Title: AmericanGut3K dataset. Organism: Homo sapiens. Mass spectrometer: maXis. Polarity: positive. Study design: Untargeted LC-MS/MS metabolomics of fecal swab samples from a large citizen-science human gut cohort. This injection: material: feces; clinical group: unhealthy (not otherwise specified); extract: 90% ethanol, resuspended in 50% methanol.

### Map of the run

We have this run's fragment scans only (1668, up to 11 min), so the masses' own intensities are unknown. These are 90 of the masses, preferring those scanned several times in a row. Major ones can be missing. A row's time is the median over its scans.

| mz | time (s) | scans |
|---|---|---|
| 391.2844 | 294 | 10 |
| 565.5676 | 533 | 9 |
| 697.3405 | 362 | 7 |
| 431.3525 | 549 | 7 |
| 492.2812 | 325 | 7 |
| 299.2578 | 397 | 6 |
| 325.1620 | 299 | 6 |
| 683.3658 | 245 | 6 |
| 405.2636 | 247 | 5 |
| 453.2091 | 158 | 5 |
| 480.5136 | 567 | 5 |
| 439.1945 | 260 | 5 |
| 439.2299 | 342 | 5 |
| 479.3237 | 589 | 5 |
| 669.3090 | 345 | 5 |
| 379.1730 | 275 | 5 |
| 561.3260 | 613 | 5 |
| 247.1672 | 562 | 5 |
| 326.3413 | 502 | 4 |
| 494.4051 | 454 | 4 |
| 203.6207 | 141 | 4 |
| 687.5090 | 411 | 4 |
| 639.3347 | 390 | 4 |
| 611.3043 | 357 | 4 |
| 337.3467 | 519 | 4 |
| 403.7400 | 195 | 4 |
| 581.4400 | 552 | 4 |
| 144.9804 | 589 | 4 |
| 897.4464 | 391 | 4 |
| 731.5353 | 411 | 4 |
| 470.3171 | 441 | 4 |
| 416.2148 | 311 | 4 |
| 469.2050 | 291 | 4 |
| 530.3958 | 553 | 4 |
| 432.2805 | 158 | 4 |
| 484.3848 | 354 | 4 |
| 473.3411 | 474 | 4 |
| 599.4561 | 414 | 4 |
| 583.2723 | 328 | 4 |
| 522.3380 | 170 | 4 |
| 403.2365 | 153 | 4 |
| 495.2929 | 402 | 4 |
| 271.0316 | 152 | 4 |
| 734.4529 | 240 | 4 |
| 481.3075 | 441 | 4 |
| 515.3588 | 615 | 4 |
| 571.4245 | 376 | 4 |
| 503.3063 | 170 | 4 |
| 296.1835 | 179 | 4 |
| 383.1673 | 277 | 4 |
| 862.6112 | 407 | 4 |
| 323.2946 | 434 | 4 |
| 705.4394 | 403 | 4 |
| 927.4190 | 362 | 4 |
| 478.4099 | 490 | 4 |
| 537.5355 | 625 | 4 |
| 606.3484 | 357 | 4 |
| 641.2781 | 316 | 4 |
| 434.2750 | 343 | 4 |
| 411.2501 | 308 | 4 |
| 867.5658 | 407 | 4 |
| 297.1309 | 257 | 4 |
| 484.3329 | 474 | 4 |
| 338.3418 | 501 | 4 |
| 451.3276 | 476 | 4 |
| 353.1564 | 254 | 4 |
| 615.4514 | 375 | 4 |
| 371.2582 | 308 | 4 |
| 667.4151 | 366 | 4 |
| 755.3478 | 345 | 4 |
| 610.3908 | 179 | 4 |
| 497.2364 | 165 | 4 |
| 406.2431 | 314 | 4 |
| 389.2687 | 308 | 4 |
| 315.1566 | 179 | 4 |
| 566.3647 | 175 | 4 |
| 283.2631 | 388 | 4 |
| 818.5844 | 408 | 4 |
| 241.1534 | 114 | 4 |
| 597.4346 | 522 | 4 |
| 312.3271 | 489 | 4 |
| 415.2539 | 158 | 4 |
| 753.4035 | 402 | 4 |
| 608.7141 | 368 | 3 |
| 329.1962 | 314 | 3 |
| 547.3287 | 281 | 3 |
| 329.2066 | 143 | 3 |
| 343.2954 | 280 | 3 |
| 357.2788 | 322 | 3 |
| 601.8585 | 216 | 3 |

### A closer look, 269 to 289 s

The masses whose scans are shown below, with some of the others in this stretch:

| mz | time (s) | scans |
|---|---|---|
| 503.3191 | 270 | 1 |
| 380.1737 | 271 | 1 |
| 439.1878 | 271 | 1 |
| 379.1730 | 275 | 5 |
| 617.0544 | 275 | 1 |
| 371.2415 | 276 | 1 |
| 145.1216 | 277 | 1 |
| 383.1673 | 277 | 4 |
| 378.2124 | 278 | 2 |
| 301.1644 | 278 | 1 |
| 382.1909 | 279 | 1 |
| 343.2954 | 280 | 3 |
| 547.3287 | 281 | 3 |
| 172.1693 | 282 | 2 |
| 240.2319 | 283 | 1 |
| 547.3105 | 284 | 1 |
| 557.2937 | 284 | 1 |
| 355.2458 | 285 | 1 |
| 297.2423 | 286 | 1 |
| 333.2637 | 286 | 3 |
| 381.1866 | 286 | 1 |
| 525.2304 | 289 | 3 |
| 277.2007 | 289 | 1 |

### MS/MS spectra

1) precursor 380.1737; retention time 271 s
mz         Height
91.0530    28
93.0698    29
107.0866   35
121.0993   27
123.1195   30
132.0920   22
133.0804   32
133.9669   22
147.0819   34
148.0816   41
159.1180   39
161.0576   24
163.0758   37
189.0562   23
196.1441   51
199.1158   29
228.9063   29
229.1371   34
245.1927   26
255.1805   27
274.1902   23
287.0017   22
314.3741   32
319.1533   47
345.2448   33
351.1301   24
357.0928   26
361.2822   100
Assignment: Small ions: 93.0698 C7H9+. No confident formula. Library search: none.

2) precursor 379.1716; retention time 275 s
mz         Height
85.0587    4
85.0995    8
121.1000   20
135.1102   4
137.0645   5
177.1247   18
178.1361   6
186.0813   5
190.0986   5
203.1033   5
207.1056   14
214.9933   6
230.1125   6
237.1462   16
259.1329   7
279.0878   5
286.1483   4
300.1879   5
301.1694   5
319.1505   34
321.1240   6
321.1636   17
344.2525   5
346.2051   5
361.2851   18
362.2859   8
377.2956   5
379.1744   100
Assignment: The ion is C18H28NaO7+. This scan alone may not settle the call.

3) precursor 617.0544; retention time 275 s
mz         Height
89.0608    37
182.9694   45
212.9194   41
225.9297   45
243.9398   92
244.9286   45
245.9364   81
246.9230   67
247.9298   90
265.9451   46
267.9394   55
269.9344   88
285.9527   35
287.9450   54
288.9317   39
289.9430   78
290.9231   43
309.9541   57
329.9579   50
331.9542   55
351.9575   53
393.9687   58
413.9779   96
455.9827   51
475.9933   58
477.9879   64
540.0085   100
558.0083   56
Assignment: Reads as inorganic or metal-containing ion. This scan alone may not settle the call.

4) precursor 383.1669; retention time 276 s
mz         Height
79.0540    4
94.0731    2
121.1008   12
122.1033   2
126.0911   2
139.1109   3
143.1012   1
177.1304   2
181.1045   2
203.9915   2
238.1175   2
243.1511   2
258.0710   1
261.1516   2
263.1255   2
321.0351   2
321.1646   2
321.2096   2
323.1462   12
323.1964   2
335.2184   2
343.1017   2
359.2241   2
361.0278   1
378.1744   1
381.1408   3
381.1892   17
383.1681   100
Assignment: Best ion formula, uncertain: C17H28NaO8+. This scan alone may not settle the call.
Peaks: m/z 79.0540 C6H7+ | m/z 121.1008 C9H13+ | m/z 139.1109 C9H15O+ | m/z 263.1255 C13H20NaO4+ (C4H8O4 lost) | m/z 323.1462 C15H24NaO6+ (C2H4O2 lost) | m/z 383.1681 C17H28NaO8+ (precursor)

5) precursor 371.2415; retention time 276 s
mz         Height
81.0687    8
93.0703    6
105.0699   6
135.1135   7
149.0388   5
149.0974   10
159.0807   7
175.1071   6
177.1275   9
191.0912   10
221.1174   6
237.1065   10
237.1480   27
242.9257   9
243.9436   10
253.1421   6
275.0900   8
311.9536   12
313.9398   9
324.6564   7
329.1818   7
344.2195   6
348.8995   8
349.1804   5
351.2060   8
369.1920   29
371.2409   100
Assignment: Small ions: 105.0699 C8H9+, 93.0703 C7H9+. No confident formula. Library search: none.

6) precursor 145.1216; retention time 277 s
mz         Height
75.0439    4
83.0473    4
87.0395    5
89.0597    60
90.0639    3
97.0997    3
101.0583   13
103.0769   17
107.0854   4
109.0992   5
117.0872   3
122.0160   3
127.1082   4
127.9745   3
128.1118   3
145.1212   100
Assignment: Ion C8H17O2+, likely [M+H]+ of C8H16O2; structure open. This scan alone may not settle the call.
Peaks: m/z 75.0439 C3H7O2+ (C5H10 lost) | m/z 145.1212 C8H17O2+ (precursor)
Chance of each structure for C8H16O2 [M+H]+: octanoate, CCCCCCCC(=O)O (0.18) | Methyl heptanoate, CCCCCCC(=O)OC (0.07) | Hexyl acetate, CCCCCCOC(C)=O (0.06) | other (0.69)

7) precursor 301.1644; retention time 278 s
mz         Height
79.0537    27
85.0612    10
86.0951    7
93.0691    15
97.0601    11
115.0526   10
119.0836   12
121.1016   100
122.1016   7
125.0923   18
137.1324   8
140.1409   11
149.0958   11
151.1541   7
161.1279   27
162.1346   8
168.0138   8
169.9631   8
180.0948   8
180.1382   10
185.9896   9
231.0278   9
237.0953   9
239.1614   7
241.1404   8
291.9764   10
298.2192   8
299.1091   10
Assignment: Best ion formula, uncertain: C15H25O6+.
Peaks: m/z 79.0537 C6H7+ | m/z 93.0691 C7H9+ | m/z 121.1016 C9H13+ (C6H12O6 lost) | m/z 137.1324 C10H17+ (C5H8O6 lost) | m/z 149.0958 C10H13O+ (C5H12O5 lost)
Chance of each structure for C15H24O6 [M+H]+: trimethyl 1,3,5-trimethylcyclohexane-1,3,5-tricarboxylate, COC(=O)C1(C)CC(C)(C(=O)OC)CC(C)(C(=O)OC)C1 (0.15) | trimethyl 1,1,3-trimethylhex-5-ene-1,3,5-tricarboxylate, C=C(CC(C)(CC(C)(C)C(=O)OC)C(=O)OC)C(=O)OC (0.04) | other (0.81)

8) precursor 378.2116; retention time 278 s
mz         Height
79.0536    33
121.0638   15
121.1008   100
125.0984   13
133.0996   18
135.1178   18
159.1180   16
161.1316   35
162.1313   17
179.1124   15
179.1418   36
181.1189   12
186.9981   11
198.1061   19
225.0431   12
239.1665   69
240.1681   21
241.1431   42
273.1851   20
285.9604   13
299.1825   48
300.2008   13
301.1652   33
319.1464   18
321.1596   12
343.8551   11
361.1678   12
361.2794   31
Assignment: Best ion formula, uncertain: C17H32NO8+. This scan alone may not settle the call.

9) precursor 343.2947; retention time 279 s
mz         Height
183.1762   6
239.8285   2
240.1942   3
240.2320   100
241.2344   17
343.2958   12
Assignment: Best ion formula, uncertain: C19H39N2O3+. Class: Carboxylic acids and derivatives. This scan alone may not settle the call.
Peaks: m/z 240.2320 C15H30NO+ (C4H9NO2 lost) | m/z 343.2958 C19H39N2O3+ (precursor)

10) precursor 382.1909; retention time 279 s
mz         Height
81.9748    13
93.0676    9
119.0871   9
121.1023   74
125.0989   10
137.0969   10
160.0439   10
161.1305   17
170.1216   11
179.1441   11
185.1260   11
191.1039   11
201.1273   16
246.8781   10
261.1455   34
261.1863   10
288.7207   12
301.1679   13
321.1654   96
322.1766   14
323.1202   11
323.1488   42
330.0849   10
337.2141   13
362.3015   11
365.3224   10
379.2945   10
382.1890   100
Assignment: Best ion formula, uncertain: C18H30NaO7+. What was isolated is the M+1 isotope of that ion.

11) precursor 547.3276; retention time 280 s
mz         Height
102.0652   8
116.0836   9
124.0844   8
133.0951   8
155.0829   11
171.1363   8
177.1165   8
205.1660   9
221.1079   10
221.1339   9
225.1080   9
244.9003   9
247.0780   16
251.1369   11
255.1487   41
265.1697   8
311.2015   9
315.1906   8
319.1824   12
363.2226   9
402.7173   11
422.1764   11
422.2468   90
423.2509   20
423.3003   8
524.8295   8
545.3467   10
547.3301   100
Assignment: Best ion formula, uncertain: C32H43N4O4+. This scan alone may not settle the call.
Peaks: m/z 102.0652 C3H8N3O+ | m/z 205.1660 C8H21N4O2+ | m/z 221.1079 C15H13N2+ | m/z 255.1487 C16H19N2O+ | m/z 265.1697 C18H21N2+ | m/z 311.2015 C21H27O2+ | m/z 422.2468 C30H32NO+ | m/z 423.3003 C27H39N2O2+ (C5H4N2O2 lost) | m/z 547.3301 C32H43N4O4+ (precursor)

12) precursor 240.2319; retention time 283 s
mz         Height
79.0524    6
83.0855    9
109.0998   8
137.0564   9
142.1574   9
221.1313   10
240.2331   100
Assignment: Best ion formula, uncertain: C15H30NO+. This scan alone may not settle the call.

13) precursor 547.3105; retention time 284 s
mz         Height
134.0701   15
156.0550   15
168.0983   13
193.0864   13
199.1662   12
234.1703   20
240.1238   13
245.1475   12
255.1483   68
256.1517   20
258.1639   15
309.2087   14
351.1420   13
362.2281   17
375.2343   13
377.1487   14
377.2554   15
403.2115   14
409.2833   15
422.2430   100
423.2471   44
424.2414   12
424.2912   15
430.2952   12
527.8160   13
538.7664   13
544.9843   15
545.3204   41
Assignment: Small ions: 156.0550 C9H6N3+. No confident formula. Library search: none.

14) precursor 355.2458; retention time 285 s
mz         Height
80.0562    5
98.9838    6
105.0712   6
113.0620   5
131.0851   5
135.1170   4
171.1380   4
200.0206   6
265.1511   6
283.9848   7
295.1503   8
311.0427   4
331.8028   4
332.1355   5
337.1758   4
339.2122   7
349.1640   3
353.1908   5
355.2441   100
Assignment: Best ion formula, uncertain: C18H36NaO5+. Another ion of the same compound would help confirm this.

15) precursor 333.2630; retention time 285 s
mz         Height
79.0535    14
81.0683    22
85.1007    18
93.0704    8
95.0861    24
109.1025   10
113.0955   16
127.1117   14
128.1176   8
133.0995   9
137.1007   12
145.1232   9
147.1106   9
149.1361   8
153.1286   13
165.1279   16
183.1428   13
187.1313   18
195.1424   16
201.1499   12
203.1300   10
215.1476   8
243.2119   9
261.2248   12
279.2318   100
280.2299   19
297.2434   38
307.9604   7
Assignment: Ion C18H37O5+, likely [M+H]+ of C18H36O5; structure open. This scan alone may not settle the call.
Peaks: m/z 79.0535 C6H7+ | m/z 85.1007 C6H13+ | m/z 93.0704 C7H9+ | m/z 95.0861 C7H11+ | m/z 113.0955 C7H13O+ | m/z 127.1117 C8H15O+ | m/z 165.1279 C11H17O+ | m/z 243.2119 C18H27+ | m/z 279.2318 C18H31O2+ (3 H2O lost) | m/z 297.2434 C18H33O3+ (2 H2O lost)

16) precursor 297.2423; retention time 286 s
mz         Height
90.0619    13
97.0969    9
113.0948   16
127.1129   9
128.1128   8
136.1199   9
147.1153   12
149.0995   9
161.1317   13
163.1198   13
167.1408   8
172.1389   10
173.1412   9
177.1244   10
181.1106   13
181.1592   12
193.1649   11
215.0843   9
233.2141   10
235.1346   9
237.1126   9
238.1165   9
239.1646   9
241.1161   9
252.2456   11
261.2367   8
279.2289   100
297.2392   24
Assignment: Appears at about the same time as scan 15, and the two masses fit one molecule, C18H36O5, as [M+H]+ there and [M+H-2H2O]+ here. So this ion is probably C18H33O3+.

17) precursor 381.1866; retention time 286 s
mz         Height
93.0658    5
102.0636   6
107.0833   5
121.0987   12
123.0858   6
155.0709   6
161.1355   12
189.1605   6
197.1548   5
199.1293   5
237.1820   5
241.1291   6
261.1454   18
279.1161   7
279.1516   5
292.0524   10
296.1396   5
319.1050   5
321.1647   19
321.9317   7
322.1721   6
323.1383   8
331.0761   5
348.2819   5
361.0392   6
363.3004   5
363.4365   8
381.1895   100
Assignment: The ion is C18H30NaO7+. This scan alone may not settle the call.

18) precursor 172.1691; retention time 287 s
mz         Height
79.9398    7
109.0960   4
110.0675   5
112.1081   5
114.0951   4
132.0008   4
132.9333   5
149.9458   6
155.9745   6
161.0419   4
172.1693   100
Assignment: Best ion formula, uncertain: C10H22NO+. This scan alone may not settle the call.

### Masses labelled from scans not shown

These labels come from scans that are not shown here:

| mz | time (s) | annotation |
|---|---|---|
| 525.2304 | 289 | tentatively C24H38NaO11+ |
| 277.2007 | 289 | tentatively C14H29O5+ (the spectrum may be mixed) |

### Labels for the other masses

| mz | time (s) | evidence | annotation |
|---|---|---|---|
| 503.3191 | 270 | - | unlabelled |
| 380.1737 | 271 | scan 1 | unlabelled |
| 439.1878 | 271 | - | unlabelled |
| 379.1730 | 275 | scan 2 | probably C18H28NaO7+ |
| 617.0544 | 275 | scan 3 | probably an inorganic or metal-containing ion |
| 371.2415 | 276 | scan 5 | unlabelled |
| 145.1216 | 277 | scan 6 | probably C8H16O2 [M+H]+ |
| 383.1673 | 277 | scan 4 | tentatively C17H28NaO8+ |
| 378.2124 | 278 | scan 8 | tentatively C17H32NO8+ |
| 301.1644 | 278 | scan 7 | tentatively C15H25O6+ |
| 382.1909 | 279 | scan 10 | perhaps an isotope peak of C18H30NaO7+ |
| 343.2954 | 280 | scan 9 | tentatively C19H39N2O3+ |
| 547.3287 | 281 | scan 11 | tentatively C32H43N4O4+ |
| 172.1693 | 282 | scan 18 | tentatively C10H22NO+ |
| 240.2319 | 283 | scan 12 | tentatively C15H30NO+ |
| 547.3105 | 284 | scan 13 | unlabelled |
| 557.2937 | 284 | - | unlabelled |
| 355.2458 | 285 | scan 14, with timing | probably [M+Na]+ of the molecule that gives 333.2637 (C18H36O5) |
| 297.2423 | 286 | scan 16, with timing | probably [M+H-2H2O]+ of the molecule that gives 333.2637 (C18H36O5) |
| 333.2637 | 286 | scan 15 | probably C18H36O5 [M+H]+ |
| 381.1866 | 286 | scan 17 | probably C18H30NaO7+ |

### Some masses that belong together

- At 286 s, 3 masses probably come from one molecule, C18H36O5: 333.2637 [M+H]+, 355.2458 [M+Na]+ and 297.2423 [M+H-2H2O]+.